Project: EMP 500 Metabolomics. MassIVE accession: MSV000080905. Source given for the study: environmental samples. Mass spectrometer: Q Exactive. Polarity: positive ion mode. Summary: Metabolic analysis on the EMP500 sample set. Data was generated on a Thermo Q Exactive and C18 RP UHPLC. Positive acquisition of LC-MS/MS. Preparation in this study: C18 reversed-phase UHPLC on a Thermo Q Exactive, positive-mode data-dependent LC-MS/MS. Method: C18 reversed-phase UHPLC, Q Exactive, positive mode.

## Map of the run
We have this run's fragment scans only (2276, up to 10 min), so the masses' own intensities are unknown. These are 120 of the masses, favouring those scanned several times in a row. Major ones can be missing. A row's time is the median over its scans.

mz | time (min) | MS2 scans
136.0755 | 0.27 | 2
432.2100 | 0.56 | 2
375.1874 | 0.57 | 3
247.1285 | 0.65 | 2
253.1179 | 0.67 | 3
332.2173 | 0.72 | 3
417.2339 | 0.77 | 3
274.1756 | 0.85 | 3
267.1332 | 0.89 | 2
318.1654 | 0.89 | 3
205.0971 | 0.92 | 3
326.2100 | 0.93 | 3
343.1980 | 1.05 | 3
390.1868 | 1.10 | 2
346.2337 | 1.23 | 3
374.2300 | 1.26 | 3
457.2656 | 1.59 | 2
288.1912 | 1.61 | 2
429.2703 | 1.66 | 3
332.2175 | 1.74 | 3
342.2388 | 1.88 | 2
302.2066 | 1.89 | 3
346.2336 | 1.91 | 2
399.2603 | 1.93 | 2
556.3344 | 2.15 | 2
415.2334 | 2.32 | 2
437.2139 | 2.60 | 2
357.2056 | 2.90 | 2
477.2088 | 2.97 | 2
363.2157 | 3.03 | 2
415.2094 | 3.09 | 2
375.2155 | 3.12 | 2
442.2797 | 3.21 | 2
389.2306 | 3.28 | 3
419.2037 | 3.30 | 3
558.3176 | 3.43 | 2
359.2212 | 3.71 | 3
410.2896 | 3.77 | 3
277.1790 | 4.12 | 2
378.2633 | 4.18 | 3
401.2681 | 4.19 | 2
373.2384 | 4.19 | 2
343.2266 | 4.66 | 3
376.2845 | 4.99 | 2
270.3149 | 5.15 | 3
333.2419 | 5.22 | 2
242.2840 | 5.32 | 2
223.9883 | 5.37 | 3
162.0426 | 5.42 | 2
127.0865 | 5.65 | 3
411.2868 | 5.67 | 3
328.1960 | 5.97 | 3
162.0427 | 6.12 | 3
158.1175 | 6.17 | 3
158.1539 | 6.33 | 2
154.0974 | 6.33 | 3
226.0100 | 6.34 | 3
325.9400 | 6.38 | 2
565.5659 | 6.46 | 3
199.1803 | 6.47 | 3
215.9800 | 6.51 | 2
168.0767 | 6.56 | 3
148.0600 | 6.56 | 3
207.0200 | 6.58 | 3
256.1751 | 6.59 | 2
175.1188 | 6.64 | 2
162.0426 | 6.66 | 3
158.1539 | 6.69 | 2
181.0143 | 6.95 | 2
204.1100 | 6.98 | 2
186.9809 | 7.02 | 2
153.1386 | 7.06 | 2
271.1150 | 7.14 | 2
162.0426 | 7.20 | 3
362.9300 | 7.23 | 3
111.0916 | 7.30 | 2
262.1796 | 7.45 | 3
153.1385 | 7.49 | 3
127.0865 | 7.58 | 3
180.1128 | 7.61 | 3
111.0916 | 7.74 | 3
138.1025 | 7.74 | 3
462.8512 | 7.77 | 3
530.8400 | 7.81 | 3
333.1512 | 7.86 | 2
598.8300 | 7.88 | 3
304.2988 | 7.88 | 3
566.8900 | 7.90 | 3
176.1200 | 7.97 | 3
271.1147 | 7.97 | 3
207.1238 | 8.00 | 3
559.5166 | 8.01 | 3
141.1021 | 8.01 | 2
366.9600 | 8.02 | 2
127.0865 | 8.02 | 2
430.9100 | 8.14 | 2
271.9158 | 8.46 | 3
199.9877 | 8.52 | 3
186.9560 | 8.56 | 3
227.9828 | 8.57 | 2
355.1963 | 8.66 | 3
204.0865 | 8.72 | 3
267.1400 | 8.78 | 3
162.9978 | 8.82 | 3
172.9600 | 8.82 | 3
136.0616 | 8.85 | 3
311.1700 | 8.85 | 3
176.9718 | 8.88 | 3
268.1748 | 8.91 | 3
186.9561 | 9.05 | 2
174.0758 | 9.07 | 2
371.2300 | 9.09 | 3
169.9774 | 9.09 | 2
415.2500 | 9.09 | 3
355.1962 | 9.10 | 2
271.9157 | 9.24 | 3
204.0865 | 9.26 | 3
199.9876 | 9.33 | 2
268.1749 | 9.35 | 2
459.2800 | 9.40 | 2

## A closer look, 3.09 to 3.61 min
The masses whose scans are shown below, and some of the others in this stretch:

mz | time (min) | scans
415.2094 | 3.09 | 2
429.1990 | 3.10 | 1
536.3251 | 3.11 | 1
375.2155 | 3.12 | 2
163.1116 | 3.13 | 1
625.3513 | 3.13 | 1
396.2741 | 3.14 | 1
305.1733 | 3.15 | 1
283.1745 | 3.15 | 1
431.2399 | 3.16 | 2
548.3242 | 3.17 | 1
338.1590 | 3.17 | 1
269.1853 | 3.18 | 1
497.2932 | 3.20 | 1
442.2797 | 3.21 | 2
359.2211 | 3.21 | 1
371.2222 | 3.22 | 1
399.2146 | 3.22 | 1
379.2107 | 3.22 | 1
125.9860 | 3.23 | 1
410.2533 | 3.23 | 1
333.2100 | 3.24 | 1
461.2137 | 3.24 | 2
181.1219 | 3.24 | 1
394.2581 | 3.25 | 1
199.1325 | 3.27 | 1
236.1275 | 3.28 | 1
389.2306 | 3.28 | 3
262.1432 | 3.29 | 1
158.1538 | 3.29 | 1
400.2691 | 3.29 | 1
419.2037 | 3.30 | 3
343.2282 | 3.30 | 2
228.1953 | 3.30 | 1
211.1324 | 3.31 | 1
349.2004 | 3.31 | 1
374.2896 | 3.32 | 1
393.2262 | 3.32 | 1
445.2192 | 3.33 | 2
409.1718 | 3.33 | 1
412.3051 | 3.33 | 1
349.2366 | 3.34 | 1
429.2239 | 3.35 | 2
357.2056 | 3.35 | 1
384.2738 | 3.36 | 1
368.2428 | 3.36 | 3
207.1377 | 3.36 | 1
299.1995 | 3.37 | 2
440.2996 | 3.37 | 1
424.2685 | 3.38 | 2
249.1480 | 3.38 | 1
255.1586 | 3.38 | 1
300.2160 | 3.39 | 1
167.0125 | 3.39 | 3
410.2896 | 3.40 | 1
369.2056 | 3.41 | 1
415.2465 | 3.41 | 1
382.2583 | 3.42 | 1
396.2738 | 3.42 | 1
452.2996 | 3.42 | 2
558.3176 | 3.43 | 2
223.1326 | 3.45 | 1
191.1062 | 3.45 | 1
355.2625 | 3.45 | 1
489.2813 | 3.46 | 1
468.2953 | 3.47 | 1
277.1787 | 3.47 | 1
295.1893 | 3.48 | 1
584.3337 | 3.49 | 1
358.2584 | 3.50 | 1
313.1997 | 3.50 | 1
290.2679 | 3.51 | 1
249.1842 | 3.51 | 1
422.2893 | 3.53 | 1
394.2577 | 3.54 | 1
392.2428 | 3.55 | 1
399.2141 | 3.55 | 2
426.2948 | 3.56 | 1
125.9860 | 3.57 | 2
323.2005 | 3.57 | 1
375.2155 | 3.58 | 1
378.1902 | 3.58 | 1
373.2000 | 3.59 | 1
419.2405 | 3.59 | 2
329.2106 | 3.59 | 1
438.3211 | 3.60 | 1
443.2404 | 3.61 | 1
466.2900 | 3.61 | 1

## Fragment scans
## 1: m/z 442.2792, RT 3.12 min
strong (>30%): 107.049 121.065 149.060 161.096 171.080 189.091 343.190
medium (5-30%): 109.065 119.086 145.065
Best ion formula, uncertain: C23H40NO7+.
Fragment ions: 343.190 = C21H27O4+; 189.091 = C12H13O2+; 171.080 = C12H11O+; 161.096 = C11H13O+; 149.060 = C9H9O2+; 145.065 = C10H9O+; 121.065 = C8H9O+; 119.086 = C9H11+; 109.065 = C7H9O+; 107.049 = C7H7O+

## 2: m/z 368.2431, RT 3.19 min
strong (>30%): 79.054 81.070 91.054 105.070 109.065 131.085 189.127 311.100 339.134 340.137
Best ion formula, uncertain: C20H34NO5+.
Fragment ions: 189.127 = C13H17O+; 131.085 = C10H11+; 109.065 = C7H9O+; 105.070 = C8H9+; 91.054 = C7H7+; 81.070 = C6H9+; 79.054 = C6H7+

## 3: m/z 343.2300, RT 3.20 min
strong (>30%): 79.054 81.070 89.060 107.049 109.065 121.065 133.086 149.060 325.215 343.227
Low-mass fragments fit 133.086 C6H13O3+, 121.065 C8H9O+, 109.065 C7H9O+, 107.049 C7H7O+, 89.060 C4H9O2+, 81.070 C6H9+, 79.054 C6H7+.

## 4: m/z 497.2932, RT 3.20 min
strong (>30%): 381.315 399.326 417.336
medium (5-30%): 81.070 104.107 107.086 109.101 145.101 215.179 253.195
Ion formula C27H45O6S+; adduct and structure open.
Fragment ions: 417.336 = C27H45O3+ (loss of SO3); 399.326 = C27H43O2+ (loss of H2O4S); 253.195 = C19H25+; 215.179 = C16H23+; 145.101 = C11H13+; 109.101 = C8H13+; 107.086 = C8H11+; 81.070 = C6H9+

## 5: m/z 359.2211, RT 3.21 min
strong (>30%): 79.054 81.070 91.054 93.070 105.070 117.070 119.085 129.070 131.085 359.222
Ion C22H31O4+, likely [M+H]+ of C22H30O4; structure open.
Fragment ions: 359.222 = precursor; 131.085 = C10H11+; 129.070 = C10H9+; 119.085 = C9H11+; 117.070 = C9H9+; 105.070 = C8H9+; 93.070 = C7H9+; 91.054 = C7H7+; 81.070 = C6H9+; 79.054 = C6H7+
Possible structures for C22H30O4 [M+H]+ (probability): Canrenoic acid, CC12CCC(=O)C=C1C=CC1C2CCC2(C)C1CCC2(O)CCC(=O)O: 0.23; 13-epi-13-J4-NeuroP, CCC1C(=O)C=CC1C=CC(O)CC=CCC=CCC=CCCC(=O)O: 0.04; not listed: 0.73

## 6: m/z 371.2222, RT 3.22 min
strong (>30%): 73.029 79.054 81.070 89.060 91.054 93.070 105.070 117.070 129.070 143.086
Best ion formula, uncertain: C23H31O4+.
Fragment ions: 143.086 = C11H11+; 129.070 = C10H9+; 117.070 = C9H9+; 105.070 = C8H9+; 93.070 = C7H9+; 91.054 = C7H7+; 81.070 = C6H9+; 79.054 = C6H7+; 73.029 = C3H5O2+

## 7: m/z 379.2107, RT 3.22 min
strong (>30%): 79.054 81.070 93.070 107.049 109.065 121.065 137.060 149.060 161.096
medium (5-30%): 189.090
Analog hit: 4-acetyloxy-8-(3-oxo-2-pent-2-enylcyclopenten-1-yl)octanoic acid | CCC=CCC1=C(CCCCC(CCC(=O)O)OC(C)=O)CCC1=O | [M+H]+ | delta +27.9949 | +CO. 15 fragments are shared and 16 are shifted. That gives C21H30O6 ([M+H]+). Treat the relationship as a lead only.
Fragment ions: 189.090 = C12H13O2+; 161.096 = C11H13O+; 149.060 = C9H9O2+; 137.060 = C8H9O2+; 121.065 = C8H9O+; 109.065 = C7H9O+; 107.049 = C7H7O+; 93.070 = C7H9+; 81.070 = C6H9+; 79.054 = C6H7+

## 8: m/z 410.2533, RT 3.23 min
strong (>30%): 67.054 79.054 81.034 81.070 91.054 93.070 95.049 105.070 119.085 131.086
Ion formula C22H36NO6+; adduct and structure open.
Fragment ions: 131.086 = C10H11+; 119.085 = C9H11+; 105.070 = C8H9+; 95.049 = C6H7O+; 93.070 = C7H9+; 91.054 = C7H7+; 81.070 = C6H9+; 81.034 = C5H5O+; 79.054 = C6H7+; 67.054 = C5H7+
Possible structures for C22H32O6 [M+NH4]+ (probability): CCC=CCC=CCC=CC=CC1CC(C(CC=CCCC(=O)O)OO)OO1: 0.14; 11-Hydroperoxy-H4-neuroprostane, CCC=CCC=CCC=CCC(C=CC1C2CC(OO2)C1CCC(=O)O)OO: 0.10; not listed: 0.76

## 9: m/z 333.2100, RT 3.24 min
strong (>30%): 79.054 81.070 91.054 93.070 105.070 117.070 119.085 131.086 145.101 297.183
Best ion formula, uncertain: C16H30NO6+. The selected precursor is its M+1 isotope peak.

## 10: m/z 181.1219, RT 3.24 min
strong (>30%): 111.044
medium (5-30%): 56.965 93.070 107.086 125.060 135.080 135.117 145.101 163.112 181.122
Ion formula C11H17O2+; adduct and structure open.
Fragment ions: 181.122 = precursor; 163.112 = C11H15O+ (loss of H2O); 145.101 = C11H13+ (loss of 2 H2O); 135.117 = C10H15+ (loss of CH2O2); 135.080 = C9H11O+ (loss of C2H6O); 125.060 = C7H9O2+ (loss of C4H8); 111.044 = C6H7O2+ (loss of C5H10); 107.086 = C8H11+ (loss of C3H6O2); 93.070 = C7H9+ (loss of C4H8O2)

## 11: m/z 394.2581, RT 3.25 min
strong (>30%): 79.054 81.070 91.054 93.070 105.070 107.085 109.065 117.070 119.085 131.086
Ion formula C22H36NO5+; adduct and structure open.
Fragment ions: 131.086 = C10H11+; 119.085 = C9H11+; 117.070 = C9H9+; 109.065 = C7H9O+; 107.085 = C8H11+; 105.070 = C8H9+; 93.070 = C7H9+; 91.054 = C7H7+; 81.070 = C6H9+; 79.054 = C6H7+

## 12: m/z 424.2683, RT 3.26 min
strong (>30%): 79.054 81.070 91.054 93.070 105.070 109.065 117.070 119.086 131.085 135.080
Ion C23H38NO6+, likely [M+NH4]+ of C23H34O6; structure open.
Fragment ions: 135.080 = C9H11O+; 131.085 = C10H11+; 119.086 = C9H11+; 117.070 = C9H9+; 109.065 = C7H9O+; 105.070 = C8H9+; 93.070 = C7H9+; 91.054 = C7H7+; 81.070 = C6H9+; 79.054 = C6H7+

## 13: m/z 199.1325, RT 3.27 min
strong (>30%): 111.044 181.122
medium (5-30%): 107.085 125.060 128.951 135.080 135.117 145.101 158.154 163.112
Ion formula C11H19O3+; adduct and structure open.
Fragment ions: 181.122 = C11H17O2+ (loss of H2O); 163.112 = C11H15O+ (loss of 2 H2O); 145.101 = C11H13+ (loss of 3 H2O); 135.117 = C10H15+ (loss of CH2O2 + H2O); 135.080 = C9H11O+; 125.060 = C7H9O2+ (loss of C4H10O); 111.044 = C6H7O2+ (loss of C5H12O); 107.085 = C8H11+ (loss of C3H8O3)

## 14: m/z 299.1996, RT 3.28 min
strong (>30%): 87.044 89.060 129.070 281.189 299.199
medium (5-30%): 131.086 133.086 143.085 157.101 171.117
Ion formula C20H27O2+; adduct and structure open.
Fragment ions: 299.199 = precursor; 281.189 = C20H25O+ (loss of H2O); 171.117 = C13H15+; 157.101 = C12H13+; 143.085 = C11H11+; 131.086 = C10H11+; 129.070 = C10H9+; 87.044 = C4H7O2+

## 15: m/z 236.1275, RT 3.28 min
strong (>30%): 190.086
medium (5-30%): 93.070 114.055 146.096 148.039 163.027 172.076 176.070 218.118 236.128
Ion C13H18NO3+, likely [M+H]+ of C13H17NO3; structure open.
Fragment ions: 236.128 = precursor; 218.118 = C13H16NO2+ (loss of H2O); 190.086 = C11H12NO2+ (loss of C2H6O); 176.070 = C10H10NO2+ (loss of C3H8O); 172.076 = C11H10NO+; 148.039 = C8H6NO2+ (loss of C5H12O); 146.096 = C10H12N+ (loss of C3H6O3); 114.055 = C5H8NO2+; 93.070 = C7H9+

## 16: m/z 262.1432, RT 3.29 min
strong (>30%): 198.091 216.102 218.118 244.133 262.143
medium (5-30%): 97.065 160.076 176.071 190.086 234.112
Ion formula C15H20NO3+; adduct and structure open.
Fragment ions: 262.143 = precursor; 244.133 = C15H18NO2+ (loss of H2O); 234.112 = C13H16NO3+ (loss of C2H4); 218.118 = C13H16NO2+ (loss of C2H4O); 216.102 = C13H14NO2+ (loss of C2H6O); 198.091 = C13H12NO+; 190.086 = C11H12NO2+ (loss of C4H8O); 176.071 = C10H10NO2+ (loss of C5H10O); 160.076 = C10H10NO+; 97.065 = C6H9O+

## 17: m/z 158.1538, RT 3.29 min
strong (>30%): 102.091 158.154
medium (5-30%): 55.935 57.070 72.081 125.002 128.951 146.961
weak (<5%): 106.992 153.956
Ion C9H20NO+, likely [M+H]+ of C9H19NO; structure open.
Fragment ions: 158.154 = precursor; 102.091 = C5H12NO+ (loss of C4H8); 72.081 = C4H10N+ (loss of C5H10O); 57.070 = C4H9+
Possible structures for C9H19NO [M+H]+ (probability): 3-methyl-N-(2-methylpropyl)butanamide, CC(C)CNC(=O)CC(C)C: 0.06; N-(2-methylpropyl)pentanamide, CCCCC(=O)NCC(C)C: 0.06; N,N-dibutylformamide, CCCCN(C=O)CCCC: 0.05; not listed: 0.83

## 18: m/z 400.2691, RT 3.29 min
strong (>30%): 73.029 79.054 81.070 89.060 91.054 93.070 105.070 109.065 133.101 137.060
Ion C21H38NO6+, likely [M+NH4]+ of C21H34O6; structure open.
Fragment ions: 137.060 = C8H9O2+; 133.101 = C10H13+; 109.065 = C7H9O+; 105.070 = C8H9+; 93.070 = C7H9+; 91.054 = C7H7+; 81.070 = C6H9+; 79.054 = C6H7+; 73.029 = C3H5O2+

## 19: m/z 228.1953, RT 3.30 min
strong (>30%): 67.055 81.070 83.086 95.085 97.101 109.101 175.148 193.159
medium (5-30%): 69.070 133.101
Ion formula C13H26NO2+; adduct and structure open.
Fragment ions: 193.159 = C13H21O+ (loss of H2O + NH3); 175.148 = C13H19+ (loss of 2 H2O + NH3); 133.101 = C10H13+; 109.101 = C8H13+; 97.101 = C7H13+; 95.085 = C7H11+; 83.086 = C6H11+; 81.070 = C6H9+; 69.070 = C5H9+; 67.055 = C5H7+

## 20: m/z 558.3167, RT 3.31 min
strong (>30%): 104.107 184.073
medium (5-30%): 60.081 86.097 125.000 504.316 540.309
Tentatively the lipid LPC 20:5;O (C28H48NO8P, [M+H]+).
Fragment ions: 540.309 = C28H47NO7P+ (loss of H2O); 184.073 = C5H15NO4P+; 125.000 = C2H6O4P+; 104.107 = C5H14NO+; 86.097 = C5H12N+; 60.081 = C3H10N+

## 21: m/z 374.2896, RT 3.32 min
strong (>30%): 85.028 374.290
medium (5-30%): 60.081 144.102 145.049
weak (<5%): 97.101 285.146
Level 3: CAR 13:0;O | C20H39NO5 | [M+H]+.
Fragment ions: 374.290 = precursor; 145.049 = C6H9O4+; 144.102 = C7H14NO2+; 97.101 = C7H13+; 85.028 = C4H5O2+; 60.081 = C3H10N+

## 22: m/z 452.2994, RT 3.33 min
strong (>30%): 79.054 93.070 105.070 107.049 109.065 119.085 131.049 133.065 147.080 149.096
Best ion formula, uncertain: C25H42NO6+.
Fragment ions: 149.096 = C10H13O+; 147.080 = C10H11O+; 133.065 = C9H9O+; 131.049 = C9H7O+; 119.085 = C9H11+; 109.065 = C7H9O+; 107.049 = C7H7O+; 105.070 = C8H9+; 93.070 = C7H9+; 79.054 = C6H7+

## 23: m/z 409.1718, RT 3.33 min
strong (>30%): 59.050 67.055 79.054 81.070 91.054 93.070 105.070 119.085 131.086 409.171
Low-mass fragments fit 131.086 C10H11+, 119.085 C9H11+, 105.070 C8H9+, 93.070 C7H9+, 91.054 C7H7+, 81.070 C6H9+, 79.054 C6H7+, 67.055 C5H7+, 59.050 C3H7O+. Formula candidates: C18H25N4O7+, score 0.11.

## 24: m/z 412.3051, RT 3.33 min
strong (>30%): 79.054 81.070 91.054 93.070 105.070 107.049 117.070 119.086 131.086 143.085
Ion C23H42NO5+, likely [M+NH4]+ of C23H38O5; structure open.
Fragment ions: 143.085 = C11H11+; 131.086 = C10H11+; 119.086 = C9H11+; 117.070 = C9H9+; 107.049 = C7H7O+; 105.070 = C8H9+; 93.070 = C7H9+; 91.054 = C7H7+; 81.070 = C6H9+; 79.054 = C6H7+

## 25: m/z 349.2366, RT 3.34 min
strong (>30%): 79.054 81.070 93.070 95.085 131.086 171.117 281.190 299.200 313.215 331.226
Ion formula C21H33O4+; adduct and structure open.
Fragment ions: 331.226 = C21H31O3+ (loss of H2O); 313.215 = C21H29O2+ (loss of 2 H2O); 299.200 = C20H27O2+; 281.190 = C20H25O+; 171.117 = C13H15+; 131.086 = C10H11+; 95.085 = C7H11+; 93.070 = C7H9+; 81.070 = C6H9+; 79.054 = C6H7+
Possible structures for C21H34O5 [M+H-H2O]+ (probability): CCC=CCC(O)C=CC1C(O)CC(O)C1CC=CCCCC(=O)OC (in silico): 0.12; CCCCCC(O)C=CC1C(O)CC2OC(=CCCCC(=O)OC)CC21: 0.04; CCC=CCC=CCC1C(O)CC(O)C1C=CC(O)CCCC(=O)OC: 0.04; not listed: 0.80

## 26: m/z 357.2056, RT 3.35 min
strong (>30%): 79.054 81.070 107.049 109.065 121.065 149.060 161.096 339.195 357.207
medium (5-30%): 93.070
Ion formula C22H29O4+; adduct and structure open.
Fragment ions: 357.207 = precursor; 339.195 = C22H27O3+ (loss of H2O); 161.096 = C11H13O+; 149.060 = C9H9O2+; 121.065 = C8H9O+; 109.065 = C7H9O+; 107.049 = C7H7O+; 93.070 = C7H9+; 81.070 = C6H9+; 79.054 = C6H7+

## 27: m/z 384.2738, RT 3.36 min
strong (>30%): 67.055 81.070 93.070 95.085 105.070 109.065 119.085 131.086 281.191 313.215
Ion C21H38NO5+, likely [M+NH4]+ of C21H34O5; structure open.
Fragment ions: 313.215 = C21H29O2+; 281.191 = C20H25O+; 131.086 = C10H11+; 119.085 = C9H11+; 109.065 = C7H9O+; 105.070 = C8H9+; 95.085 = C7H11+; 93.070 = C7H9+; 81.070 = C6H9+; 67.055 = C5H7+

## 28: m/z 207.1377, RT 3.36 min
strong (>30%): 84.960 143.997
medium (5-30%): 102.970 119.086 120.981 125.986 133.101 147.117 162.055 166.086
Ion formula C13H19O2+; adduct and structure open. A better scan would help confirm this. Much of the strong signal is not assigned to this ion.

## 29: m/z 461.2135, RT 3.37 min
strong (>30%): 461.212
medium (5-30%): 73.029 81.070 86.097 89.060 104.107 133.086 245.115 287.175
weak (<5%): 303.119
Low-mass fragments fit 133.086 C6H13O3+, 104.107 C5H14NO+, 89.060 C4H9O2+, 86.097 C5H12N+, 81.070 C6H9+, 73.029 C3H5O2+.

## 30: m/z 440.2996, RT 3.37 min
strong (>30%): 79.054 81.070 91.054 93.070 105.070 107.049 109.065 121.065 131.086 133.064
Ion C24H42NO6+, likely [M+NH4]+ of C24H38O6; structure open.
Fragment ions: 133.064 = C9H9O+; 131.086 = C10H11+; 121.065 = C8H9O+; 109.065 = C7H9O+; 107.049 = C7H7O+; 105.070 = C8H9+; 93.070 = C7H9+; 91.054 = C7H7+; 81.070 = C6H9+; 79.054 = C6H7+

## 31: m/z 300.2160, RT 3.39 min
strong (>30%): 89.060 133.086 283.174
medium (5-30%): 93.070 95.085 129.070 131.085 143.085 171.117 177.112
Best ion formula, uncertain: C16H30NO4+. A better scan would help confirm this.
Fragment ions: 171.117 = C13H15+; 143.085 = C11H11+; 131.085 = C10H11+; 129.070 = C10H9+; 95.085 = C7H11+; 93.070 = C7H9+

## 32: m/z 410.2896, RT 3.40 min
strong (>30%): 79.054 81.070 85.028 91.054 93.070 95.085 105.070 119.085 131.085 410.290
Lipid: CAR 16:3;O (C23H39NO5, [M+H]+).
Fragment ions: 410.290 = precursor; 131.085 = C10H11+; 119.085 = C9H11+; 105.070 = C8H9+; 95.085 = C7H11+; 93.070 = C7H9+; 91.054 = C7H7+; 85.028 = C4H5O2+; 81.070 = C6H9+; 79.054 = C6H7+

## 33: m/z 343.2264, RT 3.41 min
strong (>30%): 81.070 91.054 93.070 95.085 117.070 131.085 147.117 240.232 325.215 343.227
[M+H-H2O]+ of C22H32O4; best candidate, uncertain: Iloprost, CC#CCC(C)C(O)C=CC1C(O)CC2CC(=CCCCC(=O)O)CC21.
Fragment ions: 343.227 = precursor; 325.215 = C22H29O2+ (loss of H2O); 147.117 = C11H15+; 131.085 = C10H11+; 117.070 = C9H9+; 95.085 = C7H11+; 93.070 = C7H9+; 91.054 = C7H7+; 81.070 = C6H9+
Possible structures for C22H32O4 [M+H-H2O]+ (probability): Iloprost, CC#CCC(C)C(O)C=CC1C(O)CC2CC(=CCCCC(=O)O)CC21: 0.51; not listed: 0.49

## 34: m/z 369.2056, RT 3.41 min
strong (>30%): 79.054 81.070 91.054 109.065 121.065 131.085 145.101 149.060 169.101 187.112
Ion formula C23H29O4+; adduct and structure open.
Fragment ions: 187.112 = C13H15O+; 169.101 = C13H13+; 149.060 = C9H9O2+; 145.101 = C11H13+; 131.085 = C10H11+; 121.065 = C8H9O+; 109.065 = C7H9O+; 91.054 = C7H7+; 81.070 = C6H9+; 79.054 = C6H7+

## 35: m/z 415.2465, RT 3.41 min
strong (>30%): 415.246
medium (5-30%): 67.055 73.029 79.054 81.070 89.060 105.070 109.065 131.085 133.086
Best ion formula, uncertain: C25H35O5+. A better scan would help confirm this.
Fragment ions: 415.246 = precursor; 131.085 = C10H11+; 109.065 = C7H9O+; 105.070 = C8H9+; 81.070 = C6H9+; 79.054 = C6H7+; 73.029 = C3H5O2+; 67.055 = C5H7+

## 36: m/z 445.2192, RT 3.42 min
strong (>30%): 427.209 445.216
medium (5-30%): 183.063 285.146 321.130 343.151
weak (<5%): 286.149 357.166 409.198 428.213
Precursor loses H2O to 427.209. Formula candidates: C23H34NaO7+, score 0.85. Top candidate: [M+Na]+ of C23H34O7. Assuming C23H34NaO7+: fragments: 427.209 C23H32NaO6+, 357.166 C19H26NaO5+, 343.151 C18H24NaO5+, 321.130 C15H22NaO6+, 285.146 C16H22NaO3+, 183.063 C7H12NaO4+.

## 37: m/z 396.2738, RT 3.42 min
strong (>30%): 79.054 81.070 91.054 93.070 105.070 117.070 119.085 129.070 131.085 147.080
Ion C22H38NO5+, likely [M+NH4]+ of C22H34O5; structure open.
Fragment ions: 147.080 = C10H11O+; 131.085 = C10H11+; 129.070 = C10H9+; 119.085 = C9H11+; 117.070 = C9H9+; 105.070 = C8H9+; 93.070 = C7H9+; 91.054 = C7H7+; 81.070 = C6H9+; 79.054 = C6H7+

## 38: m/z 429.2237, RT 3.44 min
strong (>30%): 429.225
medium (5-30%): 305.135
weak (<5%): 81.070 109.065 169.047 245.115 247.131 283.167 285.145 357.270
Appears at about the same time as scan 12, and the two masses fit one molecule, C23H34O6, as [M+NH4]+ there and [M+Na]+ here. Going by this scan only: Tentatively the lipid LPG 12:0 (C18H37O9P, [M+H]+). A better scan would help confirm this.
Fragment ions: 429.225 = precursor; 305.135 = C10H26O8P+; 283.167 = C12H28O5P+; 245.115 = C8H22O6P+; 109.065 = C7H9O+; 81.070 = C6H9+

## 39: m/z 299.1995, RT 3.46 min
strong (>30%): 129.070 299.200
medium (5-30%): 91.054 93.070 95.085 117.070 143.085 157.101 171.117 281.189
Ion formula C20H27O2+; adduct and structure open.
Fragment ions: 299.200 = precursor; 281.189 = C20H25O+ (loss of H2O); 171.117 = C13H15+; 157.101 = C12H13+; 143.085 = C11H11+; 129.070 = C10H9+; 117.070 = C9H9+; 95.085 = C7H11+; 93.070 = C7H9+; 91.054 = C7H7+

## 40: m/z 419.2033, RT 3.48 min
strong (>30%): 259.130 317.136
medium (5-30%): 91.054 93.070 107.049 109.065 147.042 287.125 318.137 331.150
Best ion formula, uncertain: C21H32NaO7+.
Fragment ions: 331.150 = C17H24NaO5+ (loss of C4H8O2); 317.136 = C16H22NaO5+; 287.125 = C15H20NaO4+; 259.130 = C14H20NaO3+; 147.042 = C7H8NaO2+; 109.065 = C7H9O+; 107.049 = C7H7O+; 93.070 = C7H9+; 91.054 = C7H7+

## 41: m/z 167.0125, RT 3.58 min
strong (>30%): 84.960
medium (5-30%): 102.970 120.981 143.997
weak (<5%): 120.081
Reads as inorganic or metal-containing ion.

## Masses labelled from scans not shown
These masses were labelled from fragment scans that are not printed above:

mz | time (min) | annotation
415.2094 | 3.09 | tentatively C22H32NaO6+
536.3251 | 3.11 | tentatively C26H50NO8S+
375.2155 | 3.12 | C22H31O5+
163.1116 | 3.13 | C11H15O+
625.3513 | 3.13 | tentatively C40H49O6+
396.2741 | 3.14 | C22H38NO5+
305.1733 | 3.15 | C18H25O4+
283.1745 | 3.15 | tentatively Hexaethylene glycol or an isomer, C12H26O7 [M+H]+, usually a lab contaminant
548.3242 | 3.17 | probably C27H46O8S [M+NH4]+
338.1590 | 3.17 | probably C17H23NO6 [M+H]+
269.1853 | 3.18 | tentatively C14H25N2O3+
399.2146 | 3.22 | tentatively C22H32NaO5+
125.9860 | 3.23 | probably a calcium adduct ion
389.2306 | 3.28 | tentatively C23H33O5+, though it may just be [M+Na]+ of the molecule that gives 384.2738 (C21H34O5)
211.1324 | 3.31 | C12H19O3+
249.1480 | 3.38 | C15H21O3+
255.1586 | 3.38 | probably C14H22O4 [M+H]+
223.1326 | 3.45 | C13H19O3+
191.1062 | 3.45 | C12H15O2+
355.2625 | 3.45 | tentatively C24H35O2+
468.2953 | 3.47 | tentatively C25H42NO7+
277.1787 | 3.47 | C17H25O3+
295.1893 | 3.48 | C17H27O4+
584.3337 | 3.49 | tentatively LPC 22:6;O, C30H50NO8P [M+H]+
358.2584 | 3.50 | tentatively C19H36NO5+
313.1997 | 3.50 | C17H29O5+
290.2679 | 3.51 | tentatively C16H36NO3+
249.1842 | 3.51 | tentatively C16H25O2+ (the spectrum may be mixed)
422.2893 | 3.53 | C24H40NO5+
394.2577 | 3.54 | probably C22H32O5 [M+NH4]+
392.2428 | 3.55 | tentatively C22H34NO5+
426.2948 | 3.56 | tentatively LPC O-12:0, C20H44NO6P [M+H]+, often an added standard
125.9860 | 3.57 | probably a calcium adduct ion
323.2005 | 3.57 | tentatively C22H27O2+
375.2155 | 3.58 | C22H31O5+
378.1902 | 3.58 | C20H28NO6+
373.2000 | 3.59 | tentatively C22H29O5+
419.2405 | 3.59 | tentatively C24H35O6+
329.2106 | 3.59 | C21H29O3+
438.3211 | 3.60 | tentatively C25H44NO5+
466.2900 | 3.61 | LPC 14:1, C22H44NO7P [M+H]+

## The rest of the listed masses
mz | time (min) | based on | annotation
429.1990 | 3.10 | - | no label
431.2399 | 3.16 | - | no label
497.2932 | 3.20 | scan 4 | C27H45O6S+
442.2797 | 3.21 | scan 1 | tentatively C23H40NO7+
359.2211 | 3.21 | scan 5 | probably C22H30O4 [M+H]+
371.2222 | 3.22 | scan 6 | tentatively C23H31O4+
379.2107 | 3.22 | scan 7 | probably C21H30O6 [M+H]+
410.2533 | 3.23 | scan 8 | C22H36NO6+
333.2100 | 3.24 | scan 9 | perhaps an isotope peak of C16H30NO6+
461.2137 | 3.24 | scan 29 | no label
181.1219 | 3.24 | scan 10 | C11H17O2+
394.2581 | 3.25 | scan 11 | C22H36NO5+
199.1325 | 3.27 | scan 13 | C11H19O3+
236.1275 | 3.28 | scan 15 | probably C13H17NO3 [M+H]+
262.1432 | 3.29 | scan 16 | C15H20NO3+
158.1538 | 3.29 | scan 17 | probably C9H19NO [M+H]+
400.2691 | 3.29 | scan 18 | probably C21H34O6 [M+NH4]+
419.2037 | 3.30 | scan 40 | tentatively C21H32NaO7+
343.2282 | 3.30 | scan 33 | tentatively Iloprost, C22H32O4 [M+H-H2O]+
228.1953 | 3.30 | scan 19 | C13H26NO2+
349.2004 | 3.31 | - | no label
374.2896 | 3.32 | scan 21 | CAR 13:0;O, C20H39NO5 [M+H]+
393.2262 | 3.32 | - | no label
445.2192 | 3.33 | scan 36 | no label
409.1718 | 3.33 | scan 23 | no label
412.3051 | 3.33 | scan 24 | probably C23H38O5 [M+NH4]+
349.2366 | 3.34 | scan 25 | C21H33O4+
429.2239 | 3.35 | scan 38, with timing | tentatively LPG 12:0, C18H37O9P [M+H]+, though it may just be [M+Na]+ of the molecule that gives 424.2685 (C23H34O6)
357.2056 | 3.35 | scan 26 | C22H29O4+
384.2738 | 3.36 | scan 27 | probably C21H34O5 [M+NH4]+
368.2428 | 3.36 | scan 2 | tentatively C20H34NO5+
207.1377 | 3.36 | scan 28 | probably C13H19O2+ (the spectrum may be mixed)
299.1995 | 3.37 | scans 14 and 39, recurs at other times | C20H27O2+ (perhaps background, or a peak's tail)
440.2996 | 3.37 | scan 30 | probably C24H38O6 [M+NH4]+
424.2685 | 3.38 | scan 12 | probably C23H34O6 [M+NH4]+
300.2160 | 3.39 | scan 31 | tentatively C16H30NO4+
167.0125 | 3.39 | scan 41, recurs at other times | probably an inorganic or metal-containing ion (perhaps background, or a peak's tail)
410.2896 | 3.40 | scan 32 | CAR 16:3;O, C23H39NO5 [M+H]+
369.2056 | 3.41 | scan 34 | C23H29O4+
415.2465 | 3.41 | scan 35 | tentatively C25H35O5+
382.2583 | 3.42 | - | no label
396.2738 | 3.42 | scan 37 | probably C22H34O5 [M+NH4]+
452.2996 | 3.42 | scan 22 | tentatively C25H42NO6+
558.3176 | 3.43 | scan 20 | tentatively LPC 20:5;O, C28H48NO8P [M+H]+
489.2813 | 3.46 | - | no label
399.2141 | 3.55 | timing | probably [M+Na]+ of the molecule that gives 394.2577 (C22H32O5)
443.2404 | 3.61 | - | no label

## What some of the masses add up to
- At 3.54 min, 2 masses probably come from one molecule, C22H32O5: 394.2577 [M+NH4]+ and 399.2141 [M+Na]+.